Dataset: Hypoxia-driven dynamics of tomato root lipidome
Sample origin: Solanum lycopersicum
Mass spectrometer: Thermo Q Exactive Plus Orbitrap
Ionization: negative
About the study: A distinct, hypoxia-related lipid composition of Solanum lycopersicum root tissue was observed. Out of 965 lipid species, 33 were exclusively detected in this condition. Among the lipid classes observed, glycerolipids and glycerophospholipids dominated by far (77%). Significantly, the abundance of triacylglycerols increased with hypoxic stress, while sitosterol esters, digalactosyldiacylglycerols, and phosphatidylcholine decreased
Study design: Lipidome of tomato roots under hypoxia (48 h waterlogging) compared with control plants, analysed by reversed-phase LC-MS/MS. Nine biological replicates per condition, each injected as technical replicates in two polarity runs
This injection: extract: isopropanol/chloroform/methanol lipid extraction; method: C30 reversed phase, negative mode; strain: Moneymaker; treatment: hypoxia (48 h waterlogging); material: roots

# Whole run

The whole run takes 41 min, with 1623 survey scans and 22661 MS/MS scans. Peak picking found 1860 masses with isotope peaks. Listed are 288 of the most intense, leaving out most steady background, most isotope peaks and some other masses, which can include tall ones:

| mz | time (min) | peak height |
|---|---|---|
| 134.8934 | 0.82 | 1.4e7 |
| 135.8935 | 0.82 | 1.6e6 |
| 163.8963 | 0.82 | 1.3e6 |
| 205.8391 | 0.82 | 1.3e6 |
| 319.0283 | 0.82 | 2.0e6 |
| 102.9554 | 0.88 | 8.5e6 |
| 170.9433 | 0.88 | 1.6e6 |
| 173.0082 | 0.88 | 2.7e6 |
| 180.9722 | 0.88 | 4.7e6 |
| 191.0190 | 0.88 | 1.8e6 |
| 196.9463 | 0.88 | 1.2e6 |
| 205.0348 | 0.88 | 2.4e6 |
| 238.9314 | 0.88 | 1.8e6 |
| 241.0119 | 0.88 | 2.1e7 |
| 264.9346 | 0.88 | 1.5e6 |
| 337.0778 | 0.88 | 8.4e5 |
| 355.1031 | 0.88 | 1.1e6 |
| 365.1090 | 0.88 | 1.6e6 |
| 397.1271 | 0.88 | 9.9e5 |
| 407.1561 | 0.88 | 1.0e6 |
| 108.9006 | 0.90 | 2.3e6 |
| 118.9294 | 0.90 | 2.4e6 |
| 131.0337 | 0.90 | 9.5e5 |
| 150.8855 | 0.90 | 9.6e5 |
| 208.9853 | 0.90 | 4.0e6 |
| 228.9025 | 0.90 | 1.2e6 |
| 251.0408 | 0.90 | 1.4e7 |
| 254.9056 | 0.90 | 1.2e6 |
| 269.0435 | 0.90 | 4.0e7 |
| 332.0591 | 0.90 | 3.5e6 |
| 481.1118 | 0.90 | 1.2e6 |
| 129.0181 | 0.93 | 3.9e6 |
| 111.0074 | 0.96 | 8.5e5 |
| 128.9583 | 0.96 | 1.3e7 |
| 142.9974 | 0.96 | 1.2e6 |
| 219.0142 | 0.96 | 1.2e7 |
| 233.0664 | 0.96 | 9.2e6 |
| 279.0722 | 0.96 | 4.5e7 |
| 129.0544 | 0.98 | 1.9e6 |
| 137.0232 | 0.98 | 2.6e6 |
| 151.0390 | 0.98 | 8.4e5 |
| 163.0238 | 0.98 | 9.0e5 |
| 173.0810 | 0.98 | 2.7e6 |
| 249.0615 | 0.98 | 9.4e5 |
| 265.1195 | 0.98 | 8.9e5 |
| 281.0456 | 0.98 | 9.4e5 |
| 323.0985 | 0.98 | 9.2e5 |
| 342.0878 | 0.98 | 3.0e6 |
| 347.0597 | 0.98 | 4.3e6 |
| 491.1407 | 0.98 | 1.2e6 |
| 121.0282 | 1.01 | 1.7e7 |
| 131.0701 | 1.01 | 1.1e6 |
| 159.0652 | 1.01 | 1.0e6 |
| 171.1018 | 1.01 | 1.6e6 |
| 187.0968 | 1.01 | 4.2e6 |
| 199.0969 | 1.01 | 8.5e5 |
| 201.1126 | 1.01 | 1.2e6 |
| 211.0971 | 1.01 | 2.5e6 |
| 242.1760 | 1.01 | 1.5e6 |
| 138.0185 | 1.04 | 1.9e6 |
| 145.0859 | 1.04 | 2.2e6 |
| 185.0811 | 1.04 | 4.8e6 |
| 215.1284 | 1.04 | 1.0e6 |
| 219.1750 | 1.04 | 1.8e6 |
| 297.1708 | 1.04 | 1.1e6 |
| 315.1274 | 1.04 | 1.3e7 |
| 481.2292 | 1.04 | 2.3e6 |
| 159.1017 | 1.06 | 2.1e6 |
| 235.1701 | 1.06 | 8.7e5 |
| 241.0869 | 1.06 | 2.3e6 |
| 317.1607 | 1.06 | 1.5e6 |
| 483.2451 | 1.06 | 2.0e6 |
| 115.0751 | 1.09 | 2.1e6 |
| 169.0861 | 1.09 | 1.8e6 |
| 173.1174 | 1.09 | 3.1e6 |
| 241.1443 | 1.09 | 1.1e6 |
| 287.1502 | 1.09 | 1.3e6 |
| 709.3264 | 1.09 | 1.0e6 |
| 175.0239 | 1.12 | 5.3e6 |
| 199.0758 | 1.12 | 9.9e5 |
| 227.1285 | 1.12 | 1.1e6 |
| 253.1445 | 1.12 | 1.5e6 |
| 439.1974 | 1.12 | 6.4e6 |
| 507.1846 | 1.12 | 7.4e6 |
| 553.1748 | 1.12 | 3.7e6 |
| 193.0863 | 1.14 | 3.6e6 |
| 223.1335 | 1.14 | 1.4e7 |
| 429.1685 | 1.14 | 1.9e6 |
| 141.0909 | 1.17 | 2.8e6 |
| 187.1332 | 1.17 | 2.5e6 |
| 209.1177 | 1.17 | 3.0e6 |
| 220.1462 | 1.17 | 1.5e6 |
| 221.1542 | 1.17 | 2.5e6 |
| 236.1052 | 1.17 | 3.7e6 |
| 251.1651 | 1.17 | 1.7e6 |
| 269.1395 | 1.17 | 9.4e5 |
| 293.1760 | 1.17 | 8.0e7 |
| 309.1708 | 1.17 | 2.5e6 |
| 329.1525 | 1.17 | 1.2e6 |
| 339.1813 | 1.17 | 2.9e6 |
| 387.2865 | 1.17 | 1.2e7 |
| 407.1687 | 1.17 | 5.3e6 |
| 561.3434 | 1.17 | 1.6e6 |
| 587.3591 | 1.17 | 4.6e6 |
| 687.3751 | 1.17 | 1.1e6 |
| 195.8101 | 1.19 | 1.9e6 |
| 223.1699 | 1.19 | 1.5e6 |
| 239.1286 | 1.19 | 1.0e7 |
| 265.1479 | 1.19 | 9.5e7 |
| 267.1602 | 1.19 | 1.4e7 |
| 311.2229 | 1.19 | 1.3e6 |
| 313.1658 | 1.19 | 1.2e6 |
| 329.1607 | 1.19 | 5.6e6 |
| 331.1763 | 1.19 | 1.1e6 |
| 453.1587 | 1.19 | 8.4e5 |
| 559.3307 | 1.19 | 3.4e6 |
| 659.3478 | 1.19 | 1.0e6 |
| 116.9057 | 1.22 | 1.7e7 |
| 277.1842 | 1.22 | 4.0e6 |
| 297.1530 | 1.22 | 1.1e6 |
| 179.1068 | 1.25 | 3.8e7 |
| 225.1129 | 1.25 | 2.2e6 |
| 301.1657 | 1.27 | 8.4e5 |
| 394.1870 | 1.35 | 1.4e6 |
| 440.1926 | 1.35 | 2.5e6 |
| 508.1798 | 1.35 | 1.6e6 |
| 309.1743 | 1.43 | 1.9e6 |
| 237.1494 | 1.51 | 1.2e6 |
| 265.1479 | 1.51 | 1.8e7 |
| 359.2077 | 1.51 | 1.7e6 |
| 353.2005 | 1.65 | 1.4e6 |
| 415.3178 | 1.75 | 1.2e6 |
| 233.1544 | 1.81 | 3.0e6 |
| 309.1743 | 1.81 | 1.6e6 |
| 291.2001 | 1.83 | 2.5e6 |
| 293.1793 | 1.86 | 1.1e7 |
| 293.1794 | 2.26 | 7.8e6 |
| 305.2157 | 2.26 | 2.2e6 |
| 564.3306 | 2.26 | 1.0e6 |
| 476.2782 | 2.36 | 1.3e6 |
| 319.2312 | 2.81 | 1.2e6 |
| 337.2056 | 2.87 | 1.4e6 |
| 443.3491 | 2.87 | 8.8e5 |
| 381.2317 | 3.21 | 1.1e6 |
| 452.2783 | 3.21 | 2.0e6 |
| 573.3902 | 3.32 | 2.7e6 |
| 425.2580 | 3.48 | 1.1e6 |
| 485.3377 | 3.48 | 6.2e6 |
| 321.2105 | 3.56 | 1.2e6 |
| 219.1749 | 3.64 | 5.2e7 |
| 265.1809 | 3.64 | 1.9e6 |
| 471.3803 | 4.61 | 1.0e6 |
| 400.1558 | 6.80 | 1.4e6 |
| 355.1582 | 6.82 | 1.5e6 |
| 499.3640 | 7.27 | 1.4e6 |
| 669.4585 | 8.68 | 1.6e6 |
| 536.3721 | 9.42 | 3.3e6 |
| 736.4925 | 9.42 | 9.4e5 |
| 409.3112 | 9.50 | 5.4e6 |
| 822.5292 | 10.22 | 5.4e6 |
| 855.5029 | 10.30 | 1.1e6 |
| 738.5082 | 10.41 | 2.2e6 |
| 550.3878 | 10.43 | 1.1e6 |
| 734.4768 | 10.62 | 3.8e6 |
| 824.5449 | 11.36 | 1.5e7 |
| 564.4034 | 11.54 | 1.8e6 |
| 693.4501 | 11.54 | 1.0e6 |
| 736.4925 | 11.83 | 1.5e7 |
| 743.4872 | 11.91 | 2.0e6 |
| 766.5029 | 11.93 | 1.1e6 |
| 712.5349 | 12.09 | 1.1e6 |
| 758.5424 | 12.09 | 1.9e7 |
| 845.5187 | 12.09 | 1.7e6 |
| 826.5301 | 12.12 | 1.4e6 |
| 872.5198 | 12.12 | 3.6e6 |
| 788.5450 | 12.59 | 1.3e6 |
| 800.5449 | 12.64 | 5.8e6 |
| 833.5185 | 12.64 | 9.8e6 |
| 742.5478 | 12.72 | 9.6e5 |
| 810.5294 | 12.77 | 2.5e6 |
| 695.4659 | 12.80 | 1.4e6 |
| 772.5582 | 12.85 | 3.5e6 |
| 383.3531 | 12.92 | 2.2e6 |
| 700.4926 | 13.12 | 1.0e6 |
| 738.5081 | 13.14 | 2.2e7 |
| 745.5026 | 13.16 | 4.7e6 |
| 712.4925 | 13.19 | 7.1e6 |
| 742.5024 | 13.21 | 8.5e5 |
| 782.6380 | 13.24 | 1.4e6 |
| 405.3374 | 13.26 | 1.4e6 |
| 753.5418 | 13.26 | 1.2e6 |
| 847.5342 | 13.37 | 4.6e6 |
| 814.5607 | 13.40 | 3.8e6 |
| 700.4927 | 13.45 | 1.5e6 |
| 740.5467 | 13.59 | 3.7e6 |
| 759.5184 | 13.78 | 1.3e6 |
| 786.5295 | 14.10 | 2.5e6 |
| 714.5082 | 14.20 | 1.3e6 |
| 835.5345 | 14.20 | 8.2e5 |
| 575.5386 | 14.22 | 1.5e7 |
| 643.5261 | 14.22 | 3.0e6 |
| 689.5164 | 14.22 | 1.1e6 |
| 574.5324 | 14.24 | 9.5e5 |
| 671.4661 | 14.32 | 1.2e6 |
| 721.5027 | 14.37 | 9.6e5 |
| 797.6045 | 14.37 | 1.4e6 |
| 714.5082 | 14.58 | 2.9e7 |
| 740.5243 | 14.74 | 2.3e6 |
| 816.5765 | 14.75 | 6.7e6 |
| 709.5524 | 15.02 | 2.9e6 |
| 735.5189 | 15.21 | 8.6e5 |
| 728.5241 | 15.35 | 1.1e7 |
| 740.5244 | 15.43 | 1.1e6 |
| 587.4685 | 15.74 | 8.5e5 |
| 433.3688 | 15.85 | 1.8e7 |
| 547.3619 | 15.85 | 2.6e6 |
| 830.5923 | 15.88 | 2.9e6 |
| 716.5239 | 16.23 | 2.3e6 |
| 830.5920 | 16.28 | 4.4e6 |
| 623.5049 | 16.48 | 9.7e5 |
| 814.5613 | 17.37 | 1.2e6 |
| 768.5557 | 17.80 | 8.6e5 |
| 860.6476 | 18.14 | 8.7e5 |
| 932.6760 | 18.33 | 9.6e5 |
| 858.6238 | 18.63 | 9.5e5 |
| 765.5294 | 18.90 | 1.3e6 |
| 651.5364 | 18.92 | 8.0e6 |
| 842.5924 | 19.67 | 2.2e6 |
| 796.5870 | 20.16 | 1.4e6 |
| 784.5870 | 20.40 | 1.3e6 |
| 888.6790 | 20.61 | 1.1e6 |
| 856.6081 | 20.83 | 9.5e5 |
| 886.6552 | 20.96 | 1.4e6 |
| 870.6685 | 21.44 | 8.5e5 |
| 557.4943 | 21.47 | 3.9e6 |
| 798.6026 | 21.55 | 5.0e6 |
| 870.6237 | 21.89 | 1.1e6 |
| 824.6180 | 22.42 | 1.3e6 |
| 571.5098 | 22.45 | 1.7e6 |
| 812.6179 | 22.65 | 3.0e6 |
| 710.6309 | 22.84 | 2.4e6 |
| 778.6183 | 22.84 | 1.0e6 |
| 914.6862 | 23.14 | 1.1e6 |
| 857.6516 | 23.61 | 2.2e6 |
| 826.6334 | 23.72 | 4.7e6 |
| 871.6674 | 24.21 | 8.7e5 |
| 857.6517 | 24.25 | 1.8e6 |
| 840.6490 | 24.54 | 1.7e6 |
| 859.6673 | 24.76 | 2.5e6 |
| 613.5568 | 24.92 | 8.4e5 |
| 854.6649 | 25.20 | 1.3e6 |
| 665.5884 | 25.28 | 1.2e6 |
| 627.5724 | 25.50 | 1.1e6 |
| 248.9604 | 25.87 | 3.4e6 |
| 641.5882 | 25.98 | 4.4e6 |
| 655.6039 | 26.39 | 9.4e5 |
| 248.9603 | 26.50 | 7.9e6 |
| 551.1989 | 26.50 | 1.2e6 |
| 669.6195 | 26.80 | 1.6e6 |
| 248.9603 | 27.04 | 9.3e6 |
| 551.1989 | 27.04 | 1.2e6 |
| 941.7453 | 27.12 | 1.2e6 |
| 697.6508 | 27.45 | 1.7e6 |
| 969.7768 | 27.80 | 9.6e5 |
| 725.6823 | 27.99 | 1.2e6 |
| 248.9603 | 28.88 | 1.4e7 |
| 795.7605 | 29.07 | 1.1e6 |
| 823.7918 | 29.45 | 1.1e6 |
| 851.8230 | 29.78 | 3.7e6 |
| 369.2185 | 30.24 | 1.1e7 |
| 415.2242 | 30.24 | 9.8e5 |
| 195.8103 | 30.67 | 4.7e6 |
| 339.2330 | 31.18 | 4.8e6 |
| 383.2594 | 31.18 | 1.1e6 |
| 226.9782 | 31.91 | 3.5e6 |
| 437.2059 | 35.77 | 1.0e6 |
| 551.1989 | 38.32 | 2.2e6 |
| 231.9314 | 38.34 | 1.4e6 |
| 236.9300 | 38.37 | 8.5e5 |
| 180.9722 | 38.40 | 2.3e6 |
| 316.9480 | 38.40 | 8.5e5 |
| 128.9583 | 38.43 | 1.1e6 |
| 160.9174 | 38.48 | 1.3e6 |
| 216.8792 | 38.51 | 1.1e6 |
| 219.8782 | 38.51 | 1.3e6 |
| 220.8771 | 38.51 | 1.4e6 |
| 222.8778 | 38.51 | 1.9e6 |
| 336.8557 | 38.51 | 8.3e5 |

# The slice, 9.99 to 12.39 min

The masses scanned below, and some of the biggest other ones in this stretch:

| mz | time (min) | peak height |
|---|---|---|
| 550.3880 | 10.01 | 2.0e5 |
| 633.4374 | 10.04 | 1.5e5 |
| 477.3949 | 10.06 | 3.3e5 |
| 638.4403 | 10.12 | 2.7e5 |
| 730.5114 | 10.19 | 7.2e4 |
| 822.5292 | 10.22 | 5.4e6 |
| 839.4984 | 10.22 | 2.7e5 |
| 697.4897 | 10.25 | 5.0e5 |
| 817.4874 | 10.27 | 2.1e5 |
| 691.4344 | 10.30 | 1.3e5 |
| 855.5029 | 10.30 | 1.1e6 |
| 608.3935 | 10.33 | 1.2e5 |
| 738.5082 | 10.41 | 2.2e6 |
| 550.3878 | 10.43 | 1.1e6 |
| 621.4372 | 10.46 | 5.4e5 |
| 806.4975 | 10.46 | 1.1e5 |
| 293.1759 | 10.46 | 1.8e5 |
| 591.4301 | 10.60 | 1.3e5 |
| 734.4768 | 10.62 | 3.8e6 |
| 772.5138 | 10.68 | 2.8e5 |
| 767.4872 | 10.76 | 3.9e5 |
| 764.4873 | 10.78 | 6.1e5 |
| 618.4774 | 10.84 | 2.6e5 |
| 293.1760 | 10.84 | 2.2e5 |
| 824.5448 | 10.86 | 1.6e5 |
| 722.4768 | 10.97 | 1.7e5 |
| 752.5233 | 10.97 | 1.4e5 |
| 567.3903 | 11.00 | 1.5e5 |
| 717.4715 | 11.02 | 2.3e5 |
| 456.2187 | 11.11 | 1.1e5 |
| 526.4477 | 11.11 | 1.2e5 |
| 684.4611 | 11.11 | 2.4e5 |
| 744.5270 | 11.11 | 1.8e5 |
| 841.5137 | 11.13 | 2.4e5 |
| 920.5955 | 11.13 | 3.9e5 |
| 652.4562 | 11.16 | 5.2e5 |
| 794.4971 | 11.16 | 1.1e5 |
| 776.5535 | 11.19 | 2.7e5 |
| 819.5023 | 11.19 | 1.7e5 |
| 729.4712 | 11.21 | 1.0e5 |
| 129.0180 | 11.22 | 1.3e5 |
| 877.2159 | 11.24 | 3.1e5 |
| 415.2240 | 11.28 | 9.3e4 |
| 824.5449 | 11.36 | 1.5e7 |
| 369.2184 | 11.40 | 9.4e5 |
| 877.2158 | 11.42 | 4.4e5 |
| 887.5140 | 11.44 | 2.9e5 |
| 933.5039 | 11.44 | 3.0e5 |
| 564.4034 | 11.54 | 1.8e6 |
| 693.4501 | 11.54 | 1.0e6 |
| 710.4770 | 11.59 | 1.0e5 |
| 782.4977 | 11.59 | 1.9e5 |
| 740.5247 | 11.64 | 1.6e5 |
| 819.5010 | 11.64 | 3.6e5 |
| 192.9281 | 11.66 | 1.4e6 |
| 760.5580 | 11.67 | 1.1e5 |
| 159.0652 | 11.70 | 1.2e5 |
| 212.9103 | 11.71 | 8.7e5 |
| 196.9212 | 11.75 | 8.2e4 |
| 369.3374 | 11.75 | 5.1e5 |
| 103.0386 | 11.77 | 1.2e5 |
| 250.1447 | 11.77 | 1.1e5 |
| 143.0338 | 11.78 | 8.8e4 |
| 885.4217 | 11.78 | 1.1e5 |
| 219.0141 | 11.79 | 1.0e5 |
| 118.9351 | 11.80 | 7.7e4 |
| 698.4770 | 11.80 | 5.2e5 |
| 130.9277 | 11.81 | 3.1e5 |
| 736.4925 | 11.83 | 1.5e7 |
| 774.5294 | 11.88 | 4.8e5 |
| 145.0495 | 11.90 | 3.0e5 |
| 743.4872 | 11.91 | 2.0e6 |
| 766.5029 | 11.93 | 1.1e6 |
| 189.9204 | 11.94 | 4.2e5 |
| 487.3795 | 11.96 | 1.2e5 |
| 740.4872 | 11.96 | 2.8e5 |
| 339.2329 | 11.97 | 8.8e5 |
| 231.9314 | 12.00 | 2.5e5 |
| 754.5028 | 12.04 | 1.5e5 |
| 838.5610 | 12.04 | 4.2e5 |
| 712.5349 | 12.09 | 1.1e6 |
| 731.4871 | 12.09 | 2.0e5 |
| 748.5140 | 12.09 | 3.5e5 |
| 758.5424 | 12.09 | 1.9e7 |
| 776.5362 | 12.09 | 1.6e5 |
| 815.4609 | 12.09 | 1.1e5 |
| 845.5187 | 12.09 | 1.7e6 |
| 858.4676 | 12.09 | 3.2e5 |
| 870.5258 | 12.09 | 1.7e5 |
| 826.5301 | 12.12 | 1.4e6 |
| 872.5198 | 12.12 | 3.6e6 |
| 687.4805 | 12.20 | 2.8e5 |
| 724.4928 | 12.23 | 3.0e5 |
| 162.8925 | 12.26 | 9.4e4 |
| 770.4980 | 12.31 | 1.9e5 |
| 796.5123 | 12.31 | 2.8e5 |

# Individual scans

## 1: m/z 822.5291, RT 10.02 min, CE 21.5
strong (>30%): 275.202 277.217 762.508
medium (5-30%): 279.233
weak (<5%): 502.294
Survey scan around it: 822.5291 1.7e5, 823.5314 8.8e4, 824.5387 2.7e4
Fragments: 762.508 C43H73NO8P-, 277.217 C18H29O2-. PC 36:6, C44H76NO8P, [M+HCOO]-; phosphatidylcholine by its class-specific fragments.

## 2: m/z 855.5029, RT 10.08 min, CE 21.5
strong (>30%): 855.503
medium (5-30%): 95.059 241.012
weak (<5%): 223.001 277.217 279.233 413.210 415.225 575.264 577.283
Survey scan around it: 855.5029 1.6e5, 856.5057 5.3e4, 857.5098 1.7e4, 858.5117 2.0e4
Lipid: PI 18:2_18:3 (C45H77O13P, [M-H]-). Chain lengths come from the fragments; sn-positions and double-bond positions are open.

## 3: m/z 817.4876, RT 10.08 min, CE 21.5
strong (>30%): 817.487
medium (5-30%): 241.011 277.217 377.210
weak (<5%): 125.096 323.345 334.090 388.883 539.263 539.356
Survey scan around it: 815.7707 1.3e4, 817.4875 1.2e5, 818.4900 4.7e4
Ion C42H74O13P-, likely [M-H]- of C42H75O13P; structure open. Likely class: Glycerophospholipids.

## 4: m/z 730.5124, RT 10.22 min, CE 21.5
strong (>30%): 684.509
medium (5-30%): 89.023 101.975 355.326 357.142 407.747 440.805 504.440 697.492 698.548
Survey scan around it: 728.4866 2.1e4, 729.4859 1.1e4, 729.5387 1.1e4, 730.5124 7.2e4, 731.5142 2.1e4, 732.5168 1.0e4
Composition C39H72NO11-; not identified further. This scan alone may not settle the call.

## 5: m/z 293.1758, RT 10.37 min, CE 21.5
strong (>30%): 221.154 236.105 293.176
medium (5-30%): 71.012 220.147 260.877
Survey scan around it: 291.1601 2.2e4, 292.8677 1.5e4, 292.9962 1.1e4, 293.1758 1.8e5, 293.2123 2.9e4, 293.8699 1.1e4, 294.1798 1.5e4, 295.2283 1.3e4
Composition C17H25O4-; not identified further.

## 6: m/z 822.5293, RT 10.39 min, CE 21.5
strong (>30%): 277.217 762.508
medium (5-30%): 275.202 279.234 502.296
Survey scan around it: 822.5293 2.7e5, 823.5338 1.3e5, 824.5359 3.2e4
Assigned product ions: 762.508 C43H73NO8P-, 277.217 C18H29O2-, 275.202 C18H27O2-. Lipid: PC 18:3_18:3 (C44H76NO8P, [M+HCOO]-).

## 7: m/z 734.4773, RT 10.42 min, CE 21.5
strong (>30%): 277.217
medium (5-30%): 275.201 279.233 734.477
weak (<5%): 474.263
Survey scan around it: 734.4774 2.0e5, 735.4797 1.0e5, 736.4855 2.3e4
Ion C41H69NO8P-, likely [M-H]- of C41H70NO8P; structure open. Likely class: Glycerophospholipids.

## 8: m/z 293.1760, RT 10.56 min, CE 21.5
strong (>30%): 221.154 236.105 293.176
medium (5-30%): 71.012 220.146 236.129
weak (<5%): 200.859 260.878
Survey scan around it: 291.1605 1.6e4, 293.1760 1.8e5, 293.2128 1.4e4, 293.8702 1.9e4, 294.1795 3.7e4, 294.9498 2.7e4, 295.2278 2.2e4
Ion C17H25O4-, likely [M-H]- of C17H26O4; structure open.
Candidates for C17H26O4 [M-H]-, with the chance of each:
37% CC(C)(C)C1=CC(O)(CCC(=O)O)C=C(C(C)(C)C)C1=O
4% CCOC(=O)C1=CC(O)(C(C)(C)C)C(=O)C(C(C)(C)C)=C1
4% (3,5-ditert-butyl-4-hydroxyphenyl) 3-hydroxypropanoate, CC(C)(C)c1cc(OC(=O)CCO)cc(C(C)(C)C)c1O
55% other

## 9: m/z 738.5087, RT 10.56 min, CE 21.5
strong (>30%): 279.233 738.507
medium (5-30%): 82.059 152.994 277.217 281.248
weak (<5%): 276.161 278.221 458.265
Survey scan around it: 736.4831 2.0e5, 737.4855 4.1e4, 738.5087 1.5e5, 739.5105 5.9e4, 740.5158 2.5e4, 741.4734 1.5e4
Peaks explained: 281.248 C18H33O2-, 279.233 C18H31O2-, 277.217 C18H29O2-. Ion C41H73NO8P-, likely [M-H]- of C41H74NO8P; structure open. Likely class: Glycerophospholipids.

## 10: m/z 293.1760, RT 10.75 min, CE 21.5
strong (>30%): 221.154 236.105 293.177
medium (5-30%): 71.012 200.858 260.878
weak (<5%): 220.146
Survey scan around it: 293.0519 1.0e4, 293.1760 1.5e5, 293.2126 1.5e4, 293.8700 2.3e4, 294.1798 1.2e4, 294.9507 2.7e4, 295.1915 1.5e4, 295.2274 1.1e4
Ion C17H25O4-, likely [M-H]- of C17H26O4; structure open.
Candidates for C17H26O4 [M-H]-, with the chance of each:
37% CC(C)(C)C1=CC(O)(CCC(=O)O)C=C(C(C)(C)C)C1=O
4% CCOC(=O)C1=CC(O)(C(C)(C)C)C(=O)C(C(C)(C)C)=C1
4% (3,5-ditert-butyl-4-hydroxyphenyl) 3-hydroxypropanoate, CC(C)(C)c1cc(OC(=O)CCO)cc(C(C)(C)C)c1O
55% other

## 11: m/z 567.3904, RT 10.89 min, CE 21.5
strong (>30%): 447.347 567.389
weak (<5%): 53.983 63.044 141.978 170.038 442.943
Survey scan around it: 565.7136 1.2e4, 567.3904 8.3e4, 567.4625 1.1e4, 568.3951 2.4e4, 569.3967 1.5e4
Tentative formulas, best first: C26H56N4O7P- 0.20. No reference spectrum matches.

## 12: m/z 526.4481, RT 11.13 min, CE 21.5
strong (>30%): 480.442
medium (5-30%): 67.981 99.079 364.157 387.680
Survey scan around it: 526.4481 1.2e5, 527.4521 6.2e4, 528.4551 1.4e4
Composition C31H60NO5-; not identified further. Likely class: Sphingolipids.

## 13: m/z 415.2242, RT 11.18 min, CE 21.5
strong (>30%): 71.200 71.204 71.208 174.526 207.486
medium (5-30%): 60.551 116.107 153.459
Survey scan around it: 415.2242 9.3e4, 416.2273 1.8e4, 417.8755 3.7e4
Tentative composition C23H31N2O5-. This ion alone may not settle the call. Much of the strong signal is not assigned to this ion.

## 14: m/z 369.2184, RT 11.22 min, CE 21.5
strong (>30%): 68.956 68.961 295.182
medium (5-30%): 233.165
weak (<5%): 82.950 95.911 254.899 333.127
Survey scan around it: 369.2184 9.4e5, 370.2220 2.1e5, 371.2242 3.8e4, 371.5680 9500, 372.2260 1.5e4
Tentative composition C22H29N2O3-. This scan alone may not settle the call. Much of the strong signal is not assigned to this ion.

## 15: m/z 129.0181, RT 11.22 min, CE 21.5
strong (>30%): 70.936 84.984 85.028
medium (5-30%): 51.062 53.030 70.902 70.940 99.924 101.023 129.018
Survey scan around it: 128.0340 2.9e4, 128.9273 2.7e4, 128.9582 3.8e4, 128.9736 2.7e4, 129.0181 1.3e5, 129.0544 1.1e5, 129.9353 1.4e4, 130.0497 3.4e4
Reads as inorganic or metal-containing ion. The spectrum may be mixed.

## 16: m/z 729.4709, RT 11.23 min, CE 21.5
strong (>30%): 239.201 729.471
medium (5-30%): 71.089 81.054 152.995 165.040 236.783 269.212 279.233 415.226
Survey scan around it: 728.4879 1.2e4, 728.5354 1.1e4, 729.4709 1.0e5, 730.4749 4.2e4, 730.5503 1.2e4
[M-H]- of PG 15:1_18:2, C39H71O10P (rule-based lipid annotation).

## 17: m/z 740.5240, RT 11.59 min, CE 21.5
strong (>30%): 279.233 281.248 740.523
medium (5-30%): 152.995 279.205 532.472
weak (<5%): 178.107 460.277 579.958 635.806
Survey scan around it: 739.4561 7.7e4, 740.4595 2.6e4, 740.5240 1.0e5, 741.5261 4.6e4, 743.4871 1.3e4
Ion C41H75NO8P-, likely [M-H]- of C41H76NO8P; structure open. Likely class: Glycerophospholipids.

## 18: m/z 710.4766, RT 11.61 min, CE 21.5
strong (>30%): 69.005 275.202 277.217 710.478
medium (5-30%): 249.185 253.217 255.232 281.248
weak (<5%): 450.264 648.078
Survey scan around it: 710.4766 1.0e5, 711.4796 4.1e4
Assigned ions: 277.217 C18H29O2-, 275.202 C18H27O2-, 255.232 C16H31O2-. Composition C39H69NO8P-; not identified further. Likely class: Glycerophospholipids.

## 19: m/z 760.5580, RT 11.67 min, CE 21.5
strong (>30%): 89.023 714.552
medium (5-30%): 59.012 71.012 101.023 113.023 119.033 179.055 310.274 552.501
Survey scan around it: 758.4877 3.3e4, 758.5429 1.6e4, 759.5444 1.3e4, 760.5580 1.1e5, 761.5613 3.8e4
Composition C41H78NO11-; not identified further.

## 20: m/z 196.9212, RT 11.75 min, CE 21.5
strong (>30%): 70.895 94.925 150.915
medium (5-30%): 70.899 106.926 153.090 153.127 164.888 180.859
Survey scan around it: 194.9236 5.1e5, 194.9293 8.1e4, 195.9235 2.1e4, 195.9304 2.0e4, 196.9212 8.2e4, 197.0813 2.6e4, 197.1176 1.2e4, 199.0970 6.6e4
Reads as inorganic or metal-containing ion.

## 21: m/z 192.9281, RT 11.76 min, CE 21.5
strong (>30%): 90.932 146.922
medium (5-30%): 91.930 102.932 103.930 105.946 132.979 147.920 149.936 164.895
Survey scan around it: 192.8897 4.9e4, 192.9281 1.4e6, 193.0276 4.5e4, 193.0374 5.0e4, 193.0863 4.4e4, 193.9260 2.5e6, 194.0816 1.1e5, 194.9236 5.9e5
Reads as inorganic or metal-containing ion.

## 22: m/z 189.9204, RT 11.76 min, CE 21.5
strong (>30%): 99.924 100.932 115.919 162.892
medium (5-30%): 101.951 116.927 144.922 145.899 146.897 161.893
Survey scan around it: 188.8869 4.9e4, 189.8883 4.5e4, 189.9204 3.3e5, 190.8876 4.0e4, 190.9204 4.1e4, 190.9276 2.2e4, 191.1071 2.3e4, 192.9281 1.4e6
Reads as inorganic or metal-containing ion.

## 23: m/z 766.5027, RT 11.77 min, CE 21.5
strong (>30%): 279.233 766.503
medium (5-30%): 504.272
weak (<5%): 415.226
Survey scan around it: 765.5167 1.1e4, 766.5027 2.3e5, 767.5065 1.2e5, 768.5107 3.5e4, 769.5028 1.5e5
Fragments: 504.272 C24H43NO8P-, 415.226 C21H36O6P-, 279.233 C18H31O2-. Ion C42H73NO9P-, likely [M-H]- of C42H74NO9P; structure open. Likely class: Glycerophospholipids.
Candidates for C42H74NO9P [M-H]-, with the chance of each:
15% CCCCCC=CCC=CCCCCCCCC(=O)OCC(COP(=O)(O)OCCNC=O)OC(=O)CCCCCCCC=CCC=CCCCCC (in silico)
85% other

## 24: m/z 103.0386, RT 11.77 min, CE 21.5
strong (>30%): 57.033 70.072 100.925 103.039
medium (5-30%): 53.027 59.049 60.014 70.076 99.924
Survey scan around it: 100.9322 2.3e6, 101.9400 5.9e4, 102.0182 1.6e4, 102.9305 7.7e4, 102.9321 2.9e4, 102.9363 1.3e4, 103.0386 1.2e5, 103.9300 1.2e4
Neutral losses: CH2O2 to 57.033. No formula scored well. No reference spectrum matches. The spectrum may be mixed.

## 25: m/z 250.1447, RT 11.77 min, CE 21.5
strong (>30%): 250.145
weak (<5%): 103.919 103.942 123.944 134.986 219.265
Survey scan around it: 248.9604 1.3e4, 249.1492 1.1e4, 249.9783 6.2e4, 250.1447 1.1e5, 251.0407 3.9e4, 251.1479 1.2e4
Reads as inorganic or metal-containing ion. This scan alone may not settle the call.

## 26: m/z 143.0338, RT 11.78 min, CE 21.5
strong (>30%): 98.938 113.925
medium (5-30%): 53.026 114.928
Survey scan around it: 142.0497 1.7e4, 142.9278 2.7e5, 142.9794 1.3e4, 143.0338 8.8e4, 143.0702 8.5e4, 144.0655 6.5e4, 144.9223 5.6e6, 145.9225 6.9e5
Reads as inorganic or metal-containing ion. This scan alone may not settle the call. The spectrum may be mixed.

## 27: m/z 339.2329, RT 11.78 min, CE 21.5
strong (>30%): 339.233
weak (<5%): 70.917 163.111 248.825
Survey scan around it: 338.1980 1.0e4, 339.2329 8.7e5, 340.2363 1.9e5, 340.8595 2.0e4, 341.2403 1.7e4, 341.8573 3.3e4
Composition C23H31O2-; not identified further.

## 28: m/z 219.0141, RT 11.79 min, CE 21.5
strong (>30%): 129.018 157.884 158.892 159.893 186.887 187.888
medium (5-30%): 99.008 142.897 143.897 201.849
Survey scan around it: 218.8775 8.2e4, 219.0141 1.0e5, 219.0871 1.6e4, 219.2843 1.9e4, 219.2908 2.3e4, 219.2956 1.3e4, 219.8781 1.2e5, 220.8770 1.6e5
Reads as inorganic or metal-containing ion. The spectrum may be mixed.

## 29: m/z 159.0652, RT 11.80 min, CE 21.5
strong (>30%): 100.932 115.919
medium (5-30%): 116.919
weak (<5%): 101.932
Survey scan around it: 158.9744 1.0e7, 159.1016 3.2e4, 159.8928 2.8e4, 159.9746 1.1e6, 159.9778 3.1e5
Reads as inorganic or metal-containing ion. The spectrum may be mixed.

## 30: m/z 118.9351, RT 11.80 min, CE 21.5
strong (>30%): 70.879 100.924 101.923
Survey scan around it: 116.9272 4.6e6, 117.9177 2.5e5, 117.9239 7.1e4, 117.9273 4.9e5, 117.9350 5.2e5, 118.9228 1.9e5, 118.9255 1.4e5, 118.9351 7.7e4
Reads as inorganic or metal-containing ion. The spectrum may be mixed.

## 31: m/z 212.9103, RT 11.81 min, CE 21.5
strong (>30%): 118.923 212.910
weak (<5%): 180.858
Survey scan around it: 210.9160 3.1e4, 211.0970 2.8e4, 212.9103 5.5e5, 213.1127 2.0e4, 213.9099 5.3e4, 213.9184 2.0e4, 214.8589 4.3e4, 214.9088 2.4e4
Reads as inorganic or metal-containing ion.

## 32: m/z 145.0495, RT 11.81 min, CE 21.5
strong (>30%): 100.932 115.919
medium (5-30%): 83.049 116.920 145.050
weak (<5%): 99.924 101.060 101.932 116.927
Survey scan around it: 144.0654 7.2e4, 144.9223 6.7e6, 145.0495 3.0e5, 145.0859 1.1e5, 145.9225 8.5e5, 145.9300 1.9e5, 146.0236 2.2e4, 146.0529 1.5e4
Reads as inorganic or metal-containing ion. The spectrum may be mixed.

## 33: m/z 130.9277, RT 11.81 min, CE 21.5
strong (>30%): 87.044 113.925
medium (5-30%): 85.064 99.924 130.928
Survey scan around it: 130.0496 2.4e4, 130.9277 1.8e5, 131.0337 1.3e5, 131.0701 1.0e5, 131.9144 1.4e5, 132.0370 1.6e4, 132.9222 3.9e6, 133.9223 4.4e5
Reads as inorganic or metal-containing ion. The spectrum may be mixed.

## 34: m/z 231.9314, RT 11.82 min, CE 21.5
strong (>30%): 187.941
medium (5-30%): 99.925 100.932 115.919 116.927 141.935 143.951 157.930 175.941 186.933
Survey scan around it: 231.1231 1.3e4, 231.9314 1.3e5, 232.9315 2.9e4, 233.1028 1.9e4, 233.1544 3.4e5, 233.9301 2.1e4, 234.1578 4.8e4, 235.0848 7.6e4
Reads as inorganic or metal-containing ion.

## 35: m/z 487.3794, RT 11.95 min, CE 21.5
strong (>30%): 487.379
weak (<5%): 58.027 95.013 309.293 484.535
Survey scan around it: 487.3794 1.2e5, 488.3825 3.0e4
Tentative composition C31H51O4-.

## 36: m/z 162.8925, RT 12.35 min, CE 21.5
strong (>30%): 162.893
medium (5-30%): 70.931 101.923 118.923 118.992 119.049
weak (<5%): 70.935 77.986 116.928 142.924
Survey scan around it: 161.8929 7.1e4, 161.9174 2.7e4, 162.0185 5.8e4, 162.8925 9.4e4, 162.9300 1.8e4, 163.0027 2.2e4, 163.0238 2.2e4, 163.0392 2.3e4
Reads as inorganic or metal-containing ion.

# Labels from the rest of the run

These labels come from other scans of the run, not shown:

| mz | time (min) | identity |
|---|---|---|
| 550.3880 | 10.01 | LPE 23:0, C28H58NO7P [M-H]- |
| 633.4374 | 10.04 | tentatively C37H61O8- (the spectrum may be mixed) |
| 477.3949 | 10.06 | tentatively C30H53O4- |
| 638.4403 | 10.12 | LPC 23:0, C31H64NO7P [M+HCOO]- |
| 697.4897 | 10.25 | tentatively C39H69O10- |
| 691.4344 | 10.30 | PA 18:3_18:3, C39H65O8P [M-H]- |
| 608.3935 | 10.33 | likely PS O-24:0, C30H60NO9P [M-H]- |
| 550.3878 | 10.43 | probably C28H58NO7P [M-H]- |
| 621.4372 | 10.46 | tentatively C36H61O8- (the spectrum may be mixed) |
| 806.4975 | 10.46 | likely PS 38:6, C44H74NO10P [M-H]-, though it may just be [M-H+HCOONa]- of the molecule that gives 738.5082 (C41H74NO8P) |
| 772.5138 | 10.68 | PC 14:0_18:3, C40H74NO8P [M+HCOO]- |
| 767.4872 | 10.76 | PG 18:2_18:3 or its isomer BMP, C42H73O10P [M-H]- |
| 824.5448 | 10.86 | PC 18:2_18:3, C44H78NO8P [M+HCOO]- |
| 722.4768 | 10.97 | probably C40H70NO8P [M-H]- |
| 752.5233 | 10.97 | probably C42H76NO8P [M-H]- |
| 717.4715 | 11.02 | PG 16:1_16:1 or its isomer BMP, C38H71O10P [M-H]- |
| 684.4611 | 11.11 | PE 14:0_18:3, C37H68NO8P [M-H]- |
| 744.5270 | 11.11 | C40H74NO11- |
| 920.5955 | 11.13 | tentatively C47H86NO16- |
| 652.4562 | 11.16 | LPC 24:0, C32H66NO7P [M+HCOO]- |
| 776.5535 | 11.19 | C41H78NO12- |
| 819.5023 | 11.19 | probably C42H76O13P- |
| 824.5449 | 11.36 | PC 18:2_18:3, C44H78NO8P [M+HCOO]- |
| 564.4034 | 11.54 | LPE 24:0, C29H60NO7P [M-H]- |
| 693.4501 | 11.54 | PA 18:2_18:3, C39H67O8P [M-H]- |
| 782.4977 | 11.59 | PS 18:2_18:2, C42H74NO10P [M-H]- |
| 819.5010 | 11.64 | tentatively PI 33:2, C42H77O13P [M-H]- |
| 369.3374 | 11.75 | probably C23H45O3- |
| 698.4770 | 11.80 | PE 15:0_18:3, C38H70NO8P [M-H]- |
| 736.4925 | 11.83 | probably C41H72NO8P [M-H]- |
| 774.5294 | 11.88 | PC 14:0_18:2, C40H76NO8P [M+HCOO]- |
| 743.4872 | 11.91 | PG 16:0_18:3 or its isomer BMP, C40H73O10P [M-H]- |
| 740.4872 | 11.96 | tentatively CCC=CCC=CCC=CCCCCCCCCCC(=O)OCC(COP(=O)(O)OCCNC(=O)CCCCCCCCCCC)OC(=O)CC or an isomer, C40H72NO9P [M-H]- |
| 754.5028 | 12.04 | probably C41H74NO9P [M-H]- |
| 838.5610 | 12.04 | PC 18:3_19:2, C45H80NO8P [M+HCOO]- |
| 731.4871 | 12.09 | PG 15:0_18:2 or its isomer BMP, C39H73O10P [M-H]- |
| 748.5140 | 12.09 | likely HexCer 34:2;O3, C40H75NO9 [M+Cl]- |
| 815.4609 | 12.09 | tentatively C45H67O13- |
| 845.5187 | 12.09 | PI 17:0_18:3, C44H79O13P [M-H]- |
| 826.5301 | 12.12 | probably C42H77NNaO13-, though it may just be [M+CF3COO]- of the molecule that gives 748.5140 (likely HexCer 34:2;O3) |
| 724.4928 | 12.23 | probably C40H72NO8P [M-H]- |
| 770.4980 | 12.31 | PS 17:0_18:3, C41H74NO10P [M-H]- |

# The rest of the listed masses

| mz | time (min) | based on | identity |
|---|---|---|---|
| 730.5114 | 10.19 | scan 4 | probably C39H72NO11- |
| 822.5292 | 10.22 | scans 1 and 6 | PC 36:6, C44H76NO8P [M+HCOO]- |
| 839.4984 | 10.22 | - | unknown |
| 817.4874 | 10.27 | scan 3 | probably C42H75O13P [M-H]- |
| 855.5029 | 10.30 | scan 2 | PI 18:2_18:3, C45H77O13P [M-H]- |
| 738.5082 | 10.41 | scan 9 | probably C41H74NO8P [M-H]- |
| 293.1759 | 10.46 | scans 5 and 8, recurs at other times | probably C17H26O4 [M-H]- (perhaps background, or a peak's tail) |
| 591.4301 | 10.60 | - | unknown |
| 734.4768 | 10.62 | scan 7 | probably C41H70NO8P [M-H]- |
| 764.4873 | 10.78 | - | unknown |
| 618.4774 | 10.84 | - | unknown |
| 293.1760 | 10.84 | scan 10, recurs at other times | probably C17H26O4 [M-H]- (perhaps background, or a peak's tail) |
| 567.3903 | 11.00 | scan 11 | unknown |
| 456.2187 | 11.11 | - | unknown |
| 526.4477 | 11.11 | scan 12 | C31H60NO5- |
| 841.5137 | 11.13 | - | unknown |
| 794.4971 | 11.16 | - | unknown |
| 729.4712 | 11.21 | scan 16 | PG 15:1_18:2 or its isomer BMP, C39H71O10P [M-H]- |
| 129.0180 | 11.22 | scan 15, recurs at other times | probably an inorganic or metal-containing ion (perhaps background, or a peak's tail) |
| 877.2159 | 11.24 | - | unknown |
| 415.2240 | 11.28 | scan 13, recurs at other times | tentatively C23H31N2O5- (the spectrum may be mixed) (perhaps background, or a peak's tail) |
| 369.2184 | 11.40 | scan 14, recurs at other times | tentatively C22H29N2O3- (the spectrum may be mixed) (perhaps background, or a peak's tail) |
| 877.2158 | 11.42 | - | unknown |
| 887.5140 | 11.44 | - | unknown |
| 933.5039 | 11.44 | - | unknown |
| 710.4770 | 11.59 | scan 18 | C39H69NO8P- |
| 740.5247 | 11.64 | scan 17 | probably C41H76NO8P [M-H]- |
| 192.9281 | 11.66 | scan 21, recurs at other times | probably an inorganic or metal-containing ion (perhaps background, or a peak's tail) |
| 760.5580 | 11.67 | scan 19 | C41H78NO11- |
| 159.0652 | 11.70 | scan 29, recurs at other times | probably an inorganic or metal-containing ion (perhaps background, or a peak's tail) |
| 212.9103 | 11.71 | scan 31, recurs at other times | probably an inorganic or metal-containing ion (perhaps background, or a peak's tail) |
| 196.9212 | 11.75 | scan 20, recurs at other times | probably an inorganic or metal-containing ion (perhaps background, or a peak's tail) |
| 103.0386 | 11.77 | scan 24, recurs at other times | unknown (perhaps background, or a peak's tail) |
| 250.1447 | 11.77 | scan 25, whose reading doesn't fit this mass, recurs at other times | unknown (perhaps background, or a peak's tail) |
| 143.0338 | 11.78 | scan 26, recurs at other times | probably an inorganic or metal-containing ion (perhaps background, or a peak's tail) |
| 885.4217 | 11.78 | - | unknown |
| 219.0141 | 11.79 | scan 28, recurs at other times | probably an inorganic or metal-containing ion (perhaps background, or a peak's tail) |
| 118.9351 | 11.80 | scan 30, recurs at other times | probably an inorganic or metal-containing ion (perhaps background, or a peak's tail) |
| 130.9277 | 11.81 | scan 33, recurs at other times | probably an inorganic or metal-containing ion (perhaps background, or a peak's tail) |
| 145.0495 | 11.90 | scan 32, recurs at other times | probably an inorganic or metal-containing ion (perhaps background, or a peak's tail) |
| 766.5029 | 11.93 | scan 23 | probably C42H74NO9P [M-H]- |
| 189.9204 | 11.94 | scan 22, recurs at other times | probably an inorganic or metal-containing ion (perhaps background, or a peak's tail) |
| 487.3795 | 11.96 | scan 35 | tentatively C31H51O4- |
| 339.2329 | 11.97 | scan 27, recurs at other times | probably C23H31O2- (perhaps background, or a peak's tail) |
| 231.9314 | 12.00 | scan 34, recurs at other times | probably an inorganic or metal-containing ion (perhaps background, or a peak's tail) |
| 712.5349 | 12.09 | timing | probably [M-H]- of the molecule that gives 748.5140 (likely HexCer 34:2;O3) |
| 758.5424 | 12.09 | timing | probably [M+HCOO]- of the molecule that gives 748.5140 (likely HexCer 34:2;O3) |
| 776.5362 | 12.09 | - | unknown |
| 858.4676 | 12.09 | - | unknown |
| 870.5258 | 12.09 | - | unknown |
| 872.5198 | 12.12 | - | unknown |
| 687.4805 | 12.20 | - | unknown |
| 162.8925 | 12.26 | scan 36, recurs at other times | probably an inorganic or metal-containing ion (perhaps background, or a peak's tail) |
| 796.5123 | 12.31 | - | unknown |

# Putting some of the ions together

- At 12.09 min, 3 masses probably come from one molecule, likely HexCer 34:2;O3 (C40H75NO9): 748.5140 [M+Cl]-, 712.5349 [M-H]- and 758.5424 [M+HCOO]-.